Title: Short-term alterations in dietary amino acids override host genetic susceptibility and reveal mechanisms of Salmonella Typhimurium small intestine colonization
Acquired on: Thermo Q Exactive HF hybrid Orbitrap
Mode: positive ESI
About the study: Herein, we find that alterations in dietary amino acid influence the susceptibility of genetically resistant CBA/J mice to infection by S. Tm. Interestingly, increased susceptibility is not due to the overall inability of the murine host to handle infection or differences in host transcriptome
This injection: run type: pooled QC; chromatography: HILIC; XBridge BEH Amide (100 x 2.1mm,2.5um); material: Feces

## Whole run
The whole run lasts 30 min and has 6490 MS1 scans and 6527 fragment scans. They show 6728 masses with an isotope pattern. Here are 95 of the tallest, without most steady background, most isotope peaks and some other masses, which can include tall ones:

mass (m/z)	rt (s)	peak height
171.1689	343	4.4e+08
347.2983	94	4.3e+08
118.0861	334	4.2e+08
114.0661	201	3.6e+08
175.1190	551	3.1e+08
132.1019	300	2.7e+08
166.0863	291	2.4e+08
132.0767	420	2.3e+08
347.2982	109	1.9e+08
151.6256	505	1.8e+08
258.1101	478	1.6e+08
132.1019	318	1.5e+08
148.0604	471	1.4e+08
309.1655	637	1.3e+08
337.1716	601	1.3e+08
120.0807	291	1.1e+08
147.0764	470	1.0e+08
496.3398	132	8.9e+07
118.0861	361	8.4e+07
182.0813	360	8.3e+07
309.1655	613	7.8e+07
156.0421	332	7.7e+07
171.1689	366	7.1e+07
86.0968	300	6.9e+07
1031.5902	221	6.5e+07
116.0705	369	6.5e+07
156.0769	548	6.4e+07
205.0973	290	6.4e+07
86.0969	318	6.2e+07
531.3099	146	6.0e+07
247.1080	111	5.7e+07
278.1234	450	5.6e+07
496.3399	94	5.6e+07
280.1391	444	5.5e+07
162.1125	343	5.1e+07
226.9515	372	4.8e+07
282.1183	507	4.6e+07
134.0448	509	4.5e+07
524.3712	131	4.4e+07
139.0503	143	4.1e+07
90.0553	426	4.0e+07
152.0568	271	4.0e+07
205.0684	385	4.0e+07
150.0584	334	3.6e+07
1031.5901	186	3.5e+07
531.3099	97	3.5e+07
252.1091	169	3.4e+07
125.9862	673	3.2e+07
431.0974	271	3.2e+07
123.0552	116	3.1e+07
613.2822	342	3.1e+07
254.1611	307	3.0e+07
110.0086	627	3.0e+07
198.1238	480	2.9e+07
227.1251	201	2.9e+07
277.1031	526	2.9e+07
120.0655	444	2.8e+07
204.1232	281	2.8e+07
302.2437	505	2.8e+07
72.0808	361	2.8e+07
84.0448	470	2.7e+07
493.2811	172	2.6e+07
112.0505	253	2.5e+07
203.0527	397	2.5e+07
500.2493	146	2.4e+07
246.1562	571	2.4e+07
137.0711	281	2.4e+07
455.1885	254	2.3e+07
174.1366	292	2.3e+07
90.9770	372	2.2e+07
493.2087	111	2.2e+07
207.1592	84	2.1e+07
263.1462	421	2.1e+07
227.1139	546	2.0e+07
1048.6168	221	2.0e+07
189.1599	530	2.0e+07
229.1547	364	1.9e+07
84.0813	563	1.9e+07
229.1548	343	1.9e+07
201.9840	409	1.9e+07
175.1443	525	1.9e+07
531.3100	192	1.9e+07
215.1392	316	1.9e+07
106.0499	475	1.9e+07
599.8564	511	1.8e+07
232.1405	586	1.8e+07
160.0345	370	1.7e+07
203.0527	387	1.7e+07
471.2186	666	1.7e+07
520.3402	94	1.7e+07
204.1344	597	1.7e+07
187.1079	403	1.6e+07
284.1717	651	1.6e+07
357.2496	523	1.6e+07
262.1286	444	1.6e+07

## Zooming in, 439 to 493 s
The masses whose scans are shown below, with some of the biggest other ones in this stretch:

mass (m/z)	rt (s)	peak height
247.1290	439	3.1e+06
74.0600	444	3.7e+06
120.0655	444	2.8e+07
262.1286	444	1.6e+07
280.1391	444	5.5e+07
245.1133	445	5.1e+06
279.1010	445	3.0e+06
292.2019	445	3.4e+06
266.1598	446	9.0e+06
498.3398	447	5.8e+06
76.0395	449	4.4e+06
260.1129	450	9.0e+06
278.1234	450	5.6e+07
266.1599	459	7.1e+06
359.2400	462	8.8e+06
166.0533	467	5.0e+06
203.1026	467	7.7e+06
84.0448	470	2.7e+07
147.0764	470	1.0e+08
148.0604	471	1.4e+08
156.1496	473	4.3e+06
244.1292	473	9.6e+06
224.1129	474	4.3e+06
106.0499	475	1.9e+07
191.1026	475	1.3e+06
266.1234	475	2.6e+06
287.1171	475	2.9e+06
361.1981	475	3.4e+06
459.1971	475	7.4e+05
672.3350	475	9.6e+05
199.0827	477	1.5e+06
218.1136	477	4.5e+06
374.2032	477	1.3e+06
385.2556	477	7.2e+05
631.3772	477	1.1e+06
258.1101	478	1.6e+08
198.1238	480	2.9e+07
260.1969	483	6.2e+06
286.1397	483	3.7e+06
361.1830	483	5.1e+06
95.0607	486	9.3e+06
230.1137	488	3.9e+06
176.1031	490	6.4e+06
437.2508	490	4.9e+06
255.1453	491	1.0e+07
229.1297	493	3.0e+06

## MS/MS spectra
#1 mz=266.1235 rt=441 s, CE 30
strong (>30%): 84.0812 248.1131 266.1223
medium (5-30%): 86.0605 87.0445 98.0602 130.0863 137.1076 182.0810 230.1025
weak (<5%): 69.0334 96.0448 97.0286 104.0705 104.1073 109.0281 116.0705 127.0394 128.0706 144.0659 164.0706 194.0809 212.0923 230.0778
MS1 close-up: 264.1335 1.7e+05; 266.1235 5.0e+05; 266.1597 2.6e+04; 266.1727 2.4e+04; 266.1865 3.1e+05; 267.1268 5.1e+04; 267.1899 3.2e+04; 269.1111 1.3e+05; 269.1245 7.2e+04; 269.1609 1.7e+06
C10H20NO7+; most likely C10H19NO7 as [M+H]+. No structure assigned. (p = 0.97).
Annotated peaks:
84.0812 C5H10N+ loss of C5H10O7
86.0605 C4H8NO+ loss of C6H12O6
87.0445 C4H7O2+ loss of C6H13NO5
97.0286 C5H5O2+
98.0602 C5H8NO+ loss of C5H12O6
104.1073 C5H14NO+ loss of C5H6O6
128.0706 C6H10NO2+ loss of C4H10O5
130.0863 C6H12NO2+ loss of C4H8O5
182.0810 C9H12NO3+
212.0923 C10H14NO4+ loss of 3 H2O
230.1025 C10H16NO5+ loss of 2 H2O
248.1131 C10H18NO6+ loss of H2O
266.1223 C10H20NO7+ precursor
Structure candidates for C10H19NO7 [M+H]+, most likely first:
1-[(3-carboxypropyl)amino]-1-deoxy-fructofuranose, O=C(O)CCCNCC1(O)OC(CO)C(O)C1O, p=0.13
O=CC(NCCCC(=O)O)C(O)C(O)C(O)CO (in silico), p=0.04
O=C(O)CCCNC1C(O)OC(CO)C(O)C1O, p=0.03
other, p=0.80

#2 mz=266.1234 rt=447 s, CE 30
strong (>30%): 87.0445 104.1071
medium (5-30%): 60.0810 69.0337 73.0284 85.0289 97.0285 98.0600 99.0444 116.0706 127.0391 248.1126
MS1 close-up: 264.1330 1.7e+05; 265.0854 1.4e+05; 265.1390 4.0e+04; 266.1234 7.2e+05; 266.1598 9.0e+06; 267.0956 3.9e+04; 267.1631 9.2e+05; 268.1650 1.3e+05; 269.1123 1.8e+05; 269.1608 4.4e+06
C10H20NO7+; most likely C10H19NO7 as [M+H]+. No structure assigned. (p = 0.98).
Annotated peaks:
60.0810 C3H10N+
69.0337 C4H5O+ loss of C6H15NO6
73.0284 C3H5O2+ loss of C7H15NO5
85.0289 C4H5O2+ loss of C6H15NO5
87.0445 C4H7O2+ loss of C6H13NO5
97.0285 C5H5O2+
98.0600 C5H8NO+ loss of C5H12O6
99.0444 C5H7O2+ loss of C5H13NO5
104.1071 C5H14NO+ loss of C5H6O6
116.0706 C5H10NO2+ loss of C5H10O5
127.0391 C6H7O3+
248.1126 C10H18NO6+ loss of H2O
Structure candidates for C10H19NO7 [M+H]+, most likely first:
1-[(3-carboxypropyl)amino]-1-deoxy-fructofuranose, O=C(O)CCCNCC1(O)OC(CO)C(O)C1O, p=0.18
O=C(O)CCCNCC1(O)OCC(O)C(O)C1O, p=0.06
other, p=0.76

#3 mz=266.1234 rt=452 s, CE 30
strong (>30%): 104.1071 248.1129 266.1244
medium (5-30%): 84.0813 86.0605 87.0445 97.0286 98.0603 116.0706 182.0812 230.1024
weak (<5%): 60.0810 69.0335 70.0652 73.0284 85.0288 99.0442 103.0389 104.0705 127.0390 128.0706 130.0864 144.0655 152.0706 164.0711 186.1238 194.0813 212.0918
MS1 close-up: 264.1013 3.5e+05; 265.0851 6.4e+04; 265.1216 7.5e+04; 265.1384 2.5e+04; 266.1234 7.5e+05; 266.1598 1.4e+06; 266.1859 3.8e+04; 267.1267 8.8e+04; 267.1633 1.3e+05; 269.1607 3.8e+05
C10H20NO7+; most likely C10H19NO7 as [M+H]+. No structure assigned. (p = 1.00). Class: Carboxylic acids and derivatives.
Annotated peaks:
84.0813 C5H10N+ loss of C5H10O7
85.0288 C4H5O2+ loss of C6H15NO5
86.0605 C4H8NO+ loss of C6H12O6
87.0445 C4H7O2+ loss of C6H13NO5
97.0286 C5H5O2+
98.0603 C5H8NO+ loss of C5H12O6
104.1071 C5H14NO+ loss of C5H6O6
116.0706 C5H10NO2+ loss of C5H10O5
182.0812 C9H12NO3+
230.1024 C10H16NO5+ loss of 2 H2O
248.1129 C10H18NO6+ loss of H2O
266.1244 C10H20NO7+ precursor
Structure candidates for C10H19NO7 [M+H]+, most likely first:
1-[(3-carboxypropyl)amino]-1-deoxy-fructofuranose, O=C(O)CCCNCC1(O)OC(CO)C(O)C1O, p=0.15
O=C(O)CCCNCC1(O)OCC(O)C(O)C1O, p=0.06
other, p=0.79

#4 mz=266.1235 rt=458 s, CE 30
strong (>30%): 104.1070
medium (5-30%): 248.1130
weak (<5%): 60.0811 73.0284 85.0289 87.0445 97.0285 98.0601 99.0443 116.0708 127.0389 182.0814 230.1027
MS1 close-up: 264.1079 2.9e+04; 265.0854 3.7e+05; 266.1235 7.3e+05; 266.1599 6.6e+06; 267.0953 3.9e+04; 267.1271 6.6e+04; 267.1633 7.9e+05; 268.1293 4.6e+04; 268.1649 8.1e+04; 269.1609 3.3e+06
C10H20NO7+; most likely C10H19NO7 as [M+H]+. No structure assigned. (p = 0.98).
Annotated peaks:
104.1070 C5H14NO+ loss of C5H6O6
230.1027 C10H16NO5+ loss of 2 H2O
248.1130 C10H18NO6+ loss of H2O
Structure candidates for C10H19NO7 [M+H]+, most likely first:
1-[(3-carboxypropyl)amino]-1-deoxy-fructofuranose, O=C(O)CCCNCC1(O)OC(CO)C(O)C1O, p=0.18
O=C(O)CCCNCC1(O)OCC(O)C(O)C1O, p=0.06
other, p=0.76

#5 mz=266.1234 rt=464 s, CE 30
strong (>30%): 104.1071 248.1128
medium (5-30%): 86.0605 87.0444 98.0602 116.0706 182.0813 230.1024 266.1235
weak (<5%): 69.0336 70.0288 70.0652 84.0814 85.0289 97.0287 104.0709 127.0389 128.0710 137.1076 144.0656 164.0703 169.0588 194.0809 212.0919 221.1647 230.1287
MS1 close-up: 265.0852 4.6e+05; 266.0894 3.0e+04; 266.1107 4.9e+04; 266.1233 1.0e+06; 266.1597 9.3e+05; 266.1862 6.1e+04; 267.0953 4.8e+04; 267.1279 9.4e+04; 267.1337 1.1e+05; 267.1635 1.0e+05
C10H20NO7+; most likely C10H19NO7 as [M+H]+. No structure assigned. (p = 0.97). Class: Carboxylic acids and derivatives.
Annotated peaks:
86.0605 C4H8NO+ loss of C6H12O6
87.0444 C4H7O2+ loss of C6H13NO5
97.0287 C5H5O2+
98.0602 C5H8NO+ loss of C5H12O6
104.1071 C5H14NO+ loss of C5H6O6
116.0706 C5H10NO2+ loss of C5H10O5
182.0813 C9H12NO3+
230.1024 C10H16NO5+ loss of 2 H2O
248.1128 C10H18NO6+ loss of H2O
266.1235 C10H20NO7+ precursor
Structure candidates for C10H19NO7 [M+H]+, most likely first:
1-[(3-carboxypropyl)amino]-1-deoxy-fructofuranose, O=C(O)CCCNCC1(O)OC(CO)C(O)C1O, p=0.30
O=C(O)CCCNCC1(O)OCC(O)C(O)C1O, p=0.09
O=C(O)CCCNC1C(O)OC(CO)C(O)C1O, p=0.06
O=C(O)CCCNCC(=O)C(O)C(O)C(O)CO, p=0.04
O=C(O)CCCNCC1OC(O)(CO)C(O)C1O, p=0.03
other, p=0.48

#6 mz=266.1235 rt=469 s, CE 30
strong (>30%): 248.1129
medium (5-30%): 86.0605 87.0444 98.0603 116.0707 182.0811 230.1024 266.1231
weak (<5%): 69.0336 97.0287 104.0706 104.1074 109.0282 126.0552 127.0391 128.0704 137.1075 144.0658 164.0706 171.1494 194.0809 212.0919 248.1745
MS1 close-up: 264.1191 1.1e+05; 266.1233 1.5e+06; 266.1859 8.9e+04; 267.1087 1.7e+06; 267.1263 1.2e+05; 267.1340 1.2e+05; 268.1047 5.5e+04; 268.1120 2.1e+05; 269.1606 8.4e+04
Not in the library, but it fragments like a known compound (O=CC(NCC(O)CO)C(O)C(O)C(O)CO) offset by +12.0000 = +C. Ion C10H20NO7+, neutral C10H19NO7. Treat the relationship as a lead only.
Annotated peaks:
86.0605 C4H8NO+ loss of C6H12O6
97.0287 C5H5O2+
98.0603 C5H8NO+ loss of C5H12O6
104.0706 C4H10NO2+ loss of C6H10O5
109.0282 C6H5O2+
116.0707 C5H10NO2+ loss of C5H10O5
126.0552 C6H8NO2+
127.0391 C6H7O3+
128.0704 C6H10NO2+ loss of C4H10O5
144.0658 C6H10NO3+ loss of C4H10O4
164.0706 C9H10NO2+
182.0811 C9H12NO3+
194.0809 C10H12NO3+
212.0919 C10H14NO4+ loss of 3 H2O
230.1024 C10H16NO5+ loss of 2 H2O
248.1129 C10H18NO6+ loss of H2O
266.1231 C10H20NO7+ precursor

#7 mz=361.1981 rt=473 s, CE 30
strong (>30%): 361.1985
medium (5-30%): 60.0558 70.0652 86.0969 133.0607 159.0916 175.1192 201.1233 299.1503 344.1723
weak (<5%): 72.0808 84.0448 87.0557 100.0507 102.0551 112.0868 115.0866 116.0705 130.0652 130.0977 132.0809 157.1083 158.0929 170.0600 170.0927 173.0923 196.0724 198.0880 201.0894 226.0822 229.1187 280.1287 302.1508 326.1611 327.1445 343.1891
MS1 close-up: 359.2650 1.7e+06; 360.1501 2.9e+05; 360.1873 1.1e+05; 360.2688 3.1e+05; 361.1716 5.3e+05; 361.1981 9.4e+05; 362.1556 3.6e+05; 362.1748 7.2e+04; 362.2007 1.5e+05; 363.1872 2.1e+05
Tentatively tryptophylarginine, NC(N)=NCCCC(NC(=O)C(N)Cc1c[nH]c2ccccc12)C(=O)O or a related isomer (C17H24N6O3, [M+H]+). (p = 0.59). Class: Carboxylic acids and derivatives.
Annotated peaks:
70.0652 C4H8N+
72.0808 C4H10N+
84.0448 C4H6NO+
86.0969 C5H12N+
87.0557 C3H7N2O+
100.0507 C3H6N3O+
102.0551 C4H8NO2+
112.0868 C5H10N3+
115.0866 C5H11N2O+
116.0705 C5H10NO2+
130.0652 C9H8N+
130.0977 C5H12N3O+
132.0809 C9H10N+
133.0607 C4H9N2O3+
157.1083 C6H13N4O+
158.0929 C6H12N3O2+
159.0916 C10H11N2+
170.0600 C11H8NO+ loss of C6H17N5O2
170.0927 C7H12N3O2+ loss of C10H13N3O
173.0923 C7H13N2O3+ loss of C10H12N4
175.1192 C6H15N4O2+ loss of C11H10N2O
196.0724 C8H10N3O3+ loss of C9H15N3
198.0880 C8H12N3O3+ loss of C9H13N3
201.1233 C9H17N2O3+ loss of C8H8N4
299.1503 C16H19N4O2+ loss of CH6N2O
326.1611 C17H20N5O2+ loss of H2O + NH3
344.1723 C17H22N5O3+ loss of NH3
361.1985 C17H25N6O3+ precursor

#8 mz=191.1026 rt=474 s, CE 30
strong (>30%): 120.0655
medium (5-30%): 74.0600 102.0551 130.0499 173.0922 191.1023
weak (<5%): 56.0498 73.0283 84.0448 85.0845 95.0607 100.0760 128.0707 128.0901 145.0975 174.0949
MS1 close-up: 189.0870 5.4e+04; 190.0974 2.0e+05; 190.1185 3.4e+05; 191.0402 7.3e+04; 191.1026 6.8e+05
Tentatively alanyl-threonine, CC(N)C(=O)NC(C(=O)O)C(C)O or a related isomer (C7H14N2O4, [M+H]+). (p = 0.53). Class: Carboxylic acids and derivatives.
Annotated peaks:
56.0498 C3H6N+ loss of C4H9NO4
74.0600 C3H8NO+ loss of C4H7NO3
102.0551 C4H8NO2+ loss of C3H7NO2
120.0655 C4H10NO3+ loss of C3H5NO
130.0499 C5H8NO3+ loss of C2H7NO
173.0922 C7H13N2O3+ loss of H2O
191.1023 C7H15N2O4+ precursor

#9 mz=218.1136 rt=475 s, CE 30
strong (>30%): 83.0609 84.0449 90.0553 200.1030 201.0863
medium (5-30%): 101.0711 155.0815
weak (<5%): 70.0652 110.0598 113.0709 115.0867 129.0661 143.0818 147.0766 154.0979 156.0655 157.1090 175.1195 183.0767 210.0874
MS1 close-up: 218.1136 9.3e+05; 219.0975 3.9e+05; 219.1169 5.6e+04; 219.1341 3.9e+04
Tentatively H-Gln-Ala-OH, CC(NC(=O)C(N)CCC(N)=O)C(=O)O or a related isomer (C8H15N3O4, [M+H]+). (p = 0.53). Class: Carboxylic acids and derivatives.
Annotated peaks:
83.0609 C4H7N2+ loss of C4H9NO4
84.0449 C4H6NO+ loss of C4H10N2O3
90.0553 C3H8NO2+ loss of C5H8N2O2
101.0711 C4H9N2O+ loss of C4H7NO3
115.0867 C5H11N2O+ loss of C3H5NO3
154.0979 C7H12N3O+ loss of CH2O2 + H2O
155.0815 C7H11N2O2+ loss of CH5NO2
183.0767 C8H11N2O3+ loss of H2O + NH3
200.1030 C8H14N3O3+ loss of H2O
201.0863 C8H13N2O4+ loss of NH3

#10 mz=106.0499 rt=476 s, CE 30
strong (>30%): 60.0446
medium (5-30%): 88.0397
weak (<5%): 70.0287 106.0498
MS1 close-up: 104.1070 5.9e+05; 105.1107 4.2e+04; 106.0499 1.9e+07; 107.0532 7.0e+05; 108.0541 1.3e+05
C3H7NO3, seen as [M+H]+; assigned to SERINE, NC(CO)C(=O)O. (p = 0.92).
Annotated peaks:
60.0446 C2H6NO+ loss of CH2O2
88.0397 C3H6NO2+ loss of H2O
106.0498 C3H8NO3+ precursor
Structure candidates for C3H7NO3 [M+H]+, most likely first:
SERINE, NC(CO)C(=O)O, p=0.92
other, p=0.08

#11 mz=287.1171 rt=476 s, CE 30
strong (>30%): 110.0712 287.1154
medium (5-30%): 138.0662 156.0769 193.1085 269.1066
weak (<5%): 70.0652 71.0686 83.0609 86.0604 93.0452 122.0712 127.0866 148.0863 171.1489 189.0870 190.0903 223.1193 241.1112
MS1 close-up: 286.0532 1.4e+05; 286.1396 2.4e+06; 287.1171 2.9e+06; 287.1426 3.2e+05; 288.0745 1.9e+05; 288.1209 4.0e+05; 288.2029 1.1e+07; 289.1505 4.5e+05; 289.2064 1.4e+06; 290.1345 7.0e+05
C11H19N4O3S+; most likely C11H18N4O3S as [M+H]+. No structure assigned. (p = 0.96). Class: Carboxylic acids and derivatives.
Annotated peaks:
70.0652 C4H8N+
110.0712 C5H8N3+ loss of C6H11NO3S
122.0712 C6H8N3+ loss of C5H11NO3S
138.0662 C6H8N3O+ loss of C5H11NO2S
156.0769 C6H10N3O2+ loss of C5H9NOS
190.0903 C8H16NO2S+ loss of C3H3N3O
193.1085 C9H13N4O+ loss of C2H6O2S
269.1066 C11H17N4O2S+ loss of H2O
287.1154 C11H19N4O3S+ precursor

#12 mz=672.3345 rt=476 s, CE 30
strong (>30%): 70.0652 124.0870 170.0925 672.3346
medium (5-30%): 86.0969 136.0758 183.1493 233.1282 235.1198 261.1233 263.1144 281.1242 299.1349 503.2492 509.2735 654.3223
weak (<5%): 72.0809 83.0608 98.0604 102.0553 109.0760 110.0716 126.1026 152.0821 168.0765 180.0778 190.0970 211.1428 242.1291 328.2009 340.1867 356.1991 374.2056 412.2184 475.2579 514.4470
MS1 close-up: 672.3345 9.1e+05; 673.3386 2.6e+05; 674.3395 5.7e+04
C32H46N7O9+; most likely C32H45N7O9 as [M+H]+. No structure assigned. (p = 0.97).
Annotated peaks:
70.0652 C4H8N+
86.0969 C5H12N+
124.0870 C6H10N3+
136.0758 C8H10NO+
152.0821 C7H10N3O+
170.0925 C7H12N3O2+
183.1493 C10H19N2O+
233.1282 C13H17N2O2+
235.1198 C11H15N4O2+
242.1291 C14H16N3O+
261.1233 C14H17N2O3+
263.1144 C12H15N4O3+
299.1349 C12H19N4O5+
412.2184 C18H30N5O6+
672.3346 C32H46N7O9+ precursor

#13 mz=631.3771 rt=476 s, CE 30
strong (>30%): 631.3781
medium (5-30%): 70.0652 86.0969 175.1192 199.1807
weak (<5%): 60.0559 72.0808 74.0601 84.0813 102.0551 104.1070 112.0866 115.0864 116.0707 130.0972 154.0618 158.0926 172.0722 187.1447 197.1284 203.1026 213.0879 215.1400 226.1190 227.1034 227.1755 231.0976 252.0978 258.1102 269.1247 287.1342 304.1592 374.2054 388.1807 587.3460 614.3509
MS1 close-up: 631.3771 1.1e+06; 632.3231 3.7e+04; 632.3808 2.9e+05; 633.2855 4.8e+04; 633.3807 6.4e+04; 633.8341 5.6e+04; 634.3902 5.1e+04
C27H51N8O9+; most likely C27H50N8O9 as [M+H]+. No structure assigned. (p = 0.85). Class: Polypeptides.
Annotated peaks:
70.0652 C4H8N+
74.0601 C3H8NO+
84.0813 C5H10N+
86.0969 C5H12N+
102.0551 C4H8NO2+
104.1070 C5H14NO+
112.0866 C5H10N3+
115.0864 C5H11N2O+
116.0707 C5H10NO2+
154.0618 C6H8N3O2+
158.0926 C6H12N3O2+
175.1192 C6H15N4O2+
187.1447 C9H19N2O2+
197.1284 C10H17N2O2+
199.1807 C11H23N2O+
203.1026 C8H15N2O4+
215.1400 C10H19N2O3+
226.1190 C10H16N3O3+
227.1755 C12H23N2O2+
231.0976 C9H15N2O5+
252.0978 C11H14N3O4+
258.1102 C11H12N7O+
269.1247 C11H17N4O4+
287.1342 C10H23O9+
388.1807 C13H24N8O6+•
631.3781 C27H51N8O9+ precursor

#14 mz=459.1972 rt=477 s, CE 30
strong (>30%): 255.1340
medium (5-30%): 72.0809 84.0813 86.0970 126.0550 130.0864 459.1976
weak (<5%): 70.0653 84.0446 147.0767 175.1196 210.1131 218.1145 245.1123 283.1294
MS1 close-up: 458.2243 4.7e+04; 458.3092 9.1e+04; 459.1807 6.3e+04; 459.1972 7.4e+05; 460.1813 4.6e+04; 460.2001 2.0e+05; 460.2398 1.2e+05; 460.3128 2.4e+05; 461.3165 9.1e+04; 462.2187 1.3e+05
Ranked ion formulas (unconfirmed): C20H31N2O10+, score 0.86. Assuming C20H31N2O10+: peaks explained: 255.1340 C12H19N2O4+, 210.1131 C11H16NO3+, 130.0864 C6H12NO2+, 126.0550 C6H8NO2+, 86.0970 C5H12N+, 84.0813 C5H10N+, 72.0809 C4H10N+.

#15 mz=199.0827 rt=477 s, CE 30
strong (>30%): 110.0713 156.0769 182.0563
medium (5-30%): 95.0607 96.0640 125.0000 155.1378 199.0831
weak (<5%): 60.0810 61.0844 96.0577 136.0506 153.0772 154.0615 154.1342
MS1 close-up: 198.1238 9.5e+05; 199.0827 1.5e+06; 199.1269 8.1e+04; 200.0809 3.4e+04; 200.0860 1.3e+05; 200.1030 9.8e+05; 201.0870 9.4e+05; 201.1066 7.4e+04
[M+H]+ of C7H10N4O3, probably 2-(carbamoylamino)-3-(1H-imidazol-5-yl)propanoic acid, NC(=O)NC(Cc1cnc[nH]1)C(=O)O. (p = 0.73).
Annotated peaks:
95.0607 C5H7N2+ loss of C2H4N2O3
110.0713 C5H8N3+ histidine immonium
136.0506 C6H6N3O+ loss of CH5NO2
156.0769 C6H10N3O2+ loss of HNCO
182.0563 C7H8N3O3+ loss of NH3
199.0831 C7H11N4O3+ precursor
Structure candidates for C7H10N4O3 [M+H]+, most likely first:
2-(carbamoylamino)-3-(1H-imidazol-5-yl)propanoic acid, NC(=O)NC(Cc1cnc[nH]1)C(=O)O, p=0.73
other, p=0.27

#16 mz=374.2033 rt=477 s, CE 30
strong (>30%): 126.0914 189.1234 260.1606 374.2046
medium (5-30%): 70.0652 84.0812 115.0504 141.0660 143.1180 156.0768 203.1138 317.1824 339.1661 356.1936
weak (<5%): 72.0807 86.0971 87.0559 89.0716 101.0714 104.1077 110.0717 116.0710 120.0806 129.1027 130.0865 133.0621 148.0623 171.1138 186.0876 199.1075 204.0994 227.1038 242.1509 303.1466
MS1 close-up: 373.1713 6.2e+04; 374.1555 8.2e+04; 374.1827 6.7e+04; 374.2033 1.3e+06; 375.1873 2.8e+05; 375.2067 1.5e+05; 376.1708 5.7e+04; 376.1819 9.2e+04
C15H28N5O6+; most likely C15H27N5O6 as [M+H]+. No structure assigned. (p = 1.00). Class: Polypeptides.
Annotated peaks:
70.0652 C4H8N+
84.0812 C5H10N+
110.0717 C5H8N3+
115.0504 C4H7N2O2+
126.0914 C7H12NO+
141.0660 C6H9N2O2+
143.1180 C7H15N2O+
156.0768 C6H10N3O2+
186.0876 C7H12N3O3+ loss of C8H16N2O3
189.1234 C8H17N2O3+ loss of C7H11N3O3
203.1138 C7H15N4O3+ loss of C8H13NO3
260.1606 C11H22N3O4+ loss of C4H6N2O2
317.1824 C13H25N4O5+ loss of C2H3NO
339.1661 C15H23N4O5+ loss of H2O + NH3
356.1936 C15H26N5O5+ loss of H2O
374.2046 C15H28N5O6+ precursor

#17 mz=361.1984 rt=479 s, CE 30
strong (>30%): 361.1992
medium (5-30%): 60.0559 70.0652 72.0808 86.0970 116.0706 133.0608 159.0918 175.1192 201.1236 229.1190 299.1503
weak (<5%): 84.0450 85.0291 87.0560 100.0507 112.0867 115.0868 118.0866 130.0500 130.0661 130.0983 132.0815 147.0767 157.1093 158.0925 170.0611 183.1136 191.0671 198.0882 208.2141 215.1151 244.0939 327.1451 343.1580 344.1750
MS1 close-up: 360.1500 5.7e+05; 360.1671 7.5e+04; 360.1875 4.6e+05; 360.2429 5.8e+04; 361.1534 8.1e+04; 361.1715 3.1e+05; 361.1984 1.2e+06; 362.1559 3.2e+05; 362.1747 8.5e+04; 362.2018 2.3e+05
Tentatively tryptophylarginine, NC(N)=NCCCC(NC(=O)C(N)Cc1c[nH]c2ccccc12)C(=O)O or a related isomer (C17H24N6O3, [M+H]+). (p = 0.61).
Annotated peaks:
70.0652 C4H8N+
72.0808 C4H10N+
84.0450 C4H6NO+
85.0291 C4H5O2+
86.0970 C5H12N+
87.0560 C3H7N2O+
100.0507 C3H6N3O+
112.0867 C5H10N3+
115.0868 C5H11N2O+
116.0706 C5H10NO2+
118.0866 C5H12NO2+
130.0500 C5H8NO3+
130.0661 C9H8N+
130.0983 C5H12N3O+
132.0815 C9H10N+
133.0608 C4H9N2O3+
147.0767 C5H11N2O3+
157.1093 C6H13N4O+
158.0925 C6H12N3O2+
159.0918 C10H11N2+
170.0611 C11H8NO+ loss of C6H17N5O2
175.1192 C6H15N4O2+ loss of C11H10N2O
183.1136 C9H15N2O2+ loss of C8H10N4O
191.0671 C7H7N6O+ loss of C10H18O2
198.0882 C8H12N3O3+ loss of C9H13N3
201.1236 C9H17N2O3+ loss of C8H8N4
229.1190 C11H13N6+ loss of C6H12O3
299.1503 C16H19N4O2+ loss of CH6N2O
361.1992 C17H25N6O3+ precursor

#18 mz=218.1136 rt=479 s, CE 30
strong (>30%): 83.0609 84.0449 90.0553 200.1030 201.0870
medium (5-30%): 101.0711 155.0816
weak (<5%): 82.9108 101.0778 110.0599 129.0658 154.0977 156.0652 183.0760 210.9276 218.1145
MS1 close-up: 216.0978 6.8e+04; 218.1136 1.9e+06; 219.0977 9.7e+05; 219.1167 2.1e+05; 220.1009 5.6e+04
Tentatively H-Gln-Ala-OH, CC(NC(=O)C(N)CCC(N)=O)C(=O)O or a related isomer (C8H15N3O4, [M+H]+). (p = 0.53). Class: Carboxylic acids and derivatives.
Annotated peaks:
83.0609 C4H7N2+ loss of C4H9NO4
84.0449 C4H6NO+ loss of C4H10N2O3
90.0553 C3H8NO2+ loss of C5H8N2O2
101.0711 C4H9N2O+ loss of C4H7NO3
154.0977 C7H12N3O+ loss of CH2O2 + H2O
155.0816 C7H11N2O2+ loss of CH5NO2
183.0760 C8H11N2O3+ loss of H2O + NH3
200.1030 C8H14N3O3+ loss of H2O
201.0870 C8H13N2O4+ loss of NH3
218.1145 C8H16N3O4+ precursor

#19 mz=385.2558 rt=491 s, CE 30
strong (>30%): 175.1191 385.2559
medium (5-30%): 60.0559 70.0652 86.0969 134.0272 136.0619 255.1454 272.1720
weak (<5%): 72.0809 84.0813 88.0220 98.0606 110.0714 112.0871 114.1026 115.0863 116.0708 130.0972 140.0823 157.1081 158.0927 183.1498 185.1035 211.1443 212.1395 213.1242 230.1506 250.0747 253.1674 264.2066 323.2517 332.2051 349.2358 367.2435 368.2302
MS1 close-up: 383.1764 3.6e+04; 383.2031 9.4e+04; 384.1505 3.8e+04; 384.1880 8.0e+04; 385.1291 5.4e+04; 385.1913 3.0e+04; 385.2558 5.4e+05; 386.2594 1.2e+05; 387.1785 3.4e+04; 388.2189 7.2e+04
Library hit: CCC(C)C(N)C(=O)N1CCCC1C(=O)NC(CCCN=C(N)N)C(=O)O; C17H32N6O4; [M+H]+. No standard was run, so an isomer is possible.
Annotated peaks:
70.0652 C4H8N+
72.0809 C4H10N+
84.0813 C5H10N+
86.0969 C5H12N+
98.0606 C5H8NO+
110.0714 C5H8N3+
112.0871 C5H10N3+
114.1026 C5H12N3+
115.0863 C5H11N2O+
116.0708 C5H10NO2+
130.0972 C5H12N3O+
140.0823 C6H10N3O+
157.1081 C6H13N4O+
158.0927 C6H12N3O2+
175.1191 C6H15N4O2+
183.1498 C10H19N2O+
211.1443 C11H19N2O2+ loss of C6H14N4O2
212.1395 C10H18N3O2+ loss of C7H15N3O2
255.1454 C11H19N4O3+ loss of C6H14N2O
264.2066 C15H26N3O+ loss of C2H7N3O3
272.1720 C11H22N5O3+ loss of C6H11NO
349.2358 C17H29N6O2+ loss of 2 H2O
368.2302 C17H30N5O4+ loss of NH3
385.2559 C17H33N6O4+ precursor

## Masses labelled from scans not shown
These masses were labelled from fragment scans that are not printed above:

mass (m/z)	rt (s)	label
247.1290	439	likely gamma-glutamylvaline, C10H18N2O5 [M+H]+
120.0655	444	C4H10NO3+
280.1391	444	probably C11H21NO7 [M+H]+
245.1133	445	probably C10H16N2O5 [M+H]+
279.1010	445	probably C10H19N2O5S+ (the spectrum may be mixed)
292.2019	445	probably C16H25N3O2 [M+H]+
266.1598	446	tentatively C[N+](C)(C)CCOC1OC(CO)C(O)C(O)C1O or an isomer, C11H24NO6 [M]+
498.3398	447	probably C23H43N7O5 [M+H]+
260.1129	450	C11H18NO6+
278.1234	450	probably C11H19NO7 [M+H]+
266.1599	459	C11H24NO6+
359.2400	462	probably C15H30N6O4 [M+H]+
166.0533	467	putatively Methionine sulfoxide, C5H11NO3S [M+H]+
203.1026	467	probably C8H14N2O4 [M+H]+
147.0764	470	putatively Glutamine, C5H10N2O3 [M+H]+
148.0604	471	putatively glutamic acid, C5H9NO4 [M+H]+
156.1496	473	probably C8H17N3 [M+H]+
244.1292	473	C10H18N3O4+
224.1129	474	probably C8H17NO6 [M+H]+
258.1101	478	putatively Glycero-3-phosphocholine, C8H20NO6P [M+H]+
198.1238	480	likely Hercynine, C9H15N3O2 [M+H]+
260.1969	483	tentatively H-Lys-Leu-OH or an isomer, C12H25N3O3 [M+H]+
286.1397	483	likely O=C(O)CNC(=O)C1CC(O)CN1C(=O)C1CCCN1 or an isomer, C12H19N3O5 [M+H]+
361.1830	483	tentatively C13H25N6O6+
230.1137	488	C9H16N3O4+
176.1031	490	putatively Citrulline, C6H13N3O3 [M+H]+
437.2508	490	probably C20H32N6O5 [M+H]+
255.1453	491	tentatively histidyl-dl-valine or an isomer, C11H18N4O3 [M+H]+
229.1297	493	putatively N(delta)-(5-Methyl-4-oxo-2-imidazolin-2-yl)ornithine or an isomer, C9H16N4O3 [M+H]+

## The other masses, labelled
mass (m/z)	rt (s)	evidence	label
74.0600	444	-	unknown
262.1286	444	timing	probably [M+H-H2O]+ of the molecule that gives 280.1391 (C11H21NO7)
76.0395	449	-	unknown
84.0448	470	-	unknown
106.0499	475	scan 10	SERINE, C3H7NO3 [M+H]+
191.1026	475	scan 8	tentatively alanyl-threonine or an isomer, C7H14N2O4 [M+H]+
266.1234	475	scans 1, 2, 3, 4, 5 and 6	probably C10H19NO7 [M+H]+
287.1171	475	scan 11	probably C11H18N4O3S [M+H]+
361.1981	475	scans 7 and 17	tentatively tryptophylarginine or an isomer, C17H24N6O3 [M+H]+
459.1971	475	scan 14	unknown
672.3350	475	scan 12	probably C32H45N7O9 [M+H]+
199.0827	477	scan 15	likely 2-(carbamoylamino)-3-(1H-imidazol-5-yl)propanoic acid, C7H10N4O3 [M+H]+
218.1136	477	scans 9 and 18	tentatively H-Gln-Ala-OH or an isomer, C8H15N3O4 [M+H]+
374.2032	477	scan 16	probably C15H27N5O6 [M+H]+
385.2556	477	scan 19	putatively CCC(C)C(N)C(=O)N1CCCC1C(=O)NC(CCCN=C(N)N)C(=O)O or an isomer, C17H32N6O4 [M+H]+
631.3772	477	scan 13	probably C27H50N8O9 [M+H]+
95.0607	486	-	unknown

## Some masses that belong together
- At 444 s, 2 masses probably come from one molecule, C11H21NO7: 280.1391 [M+H]+ and 262.1286 [M+H-H2O]+.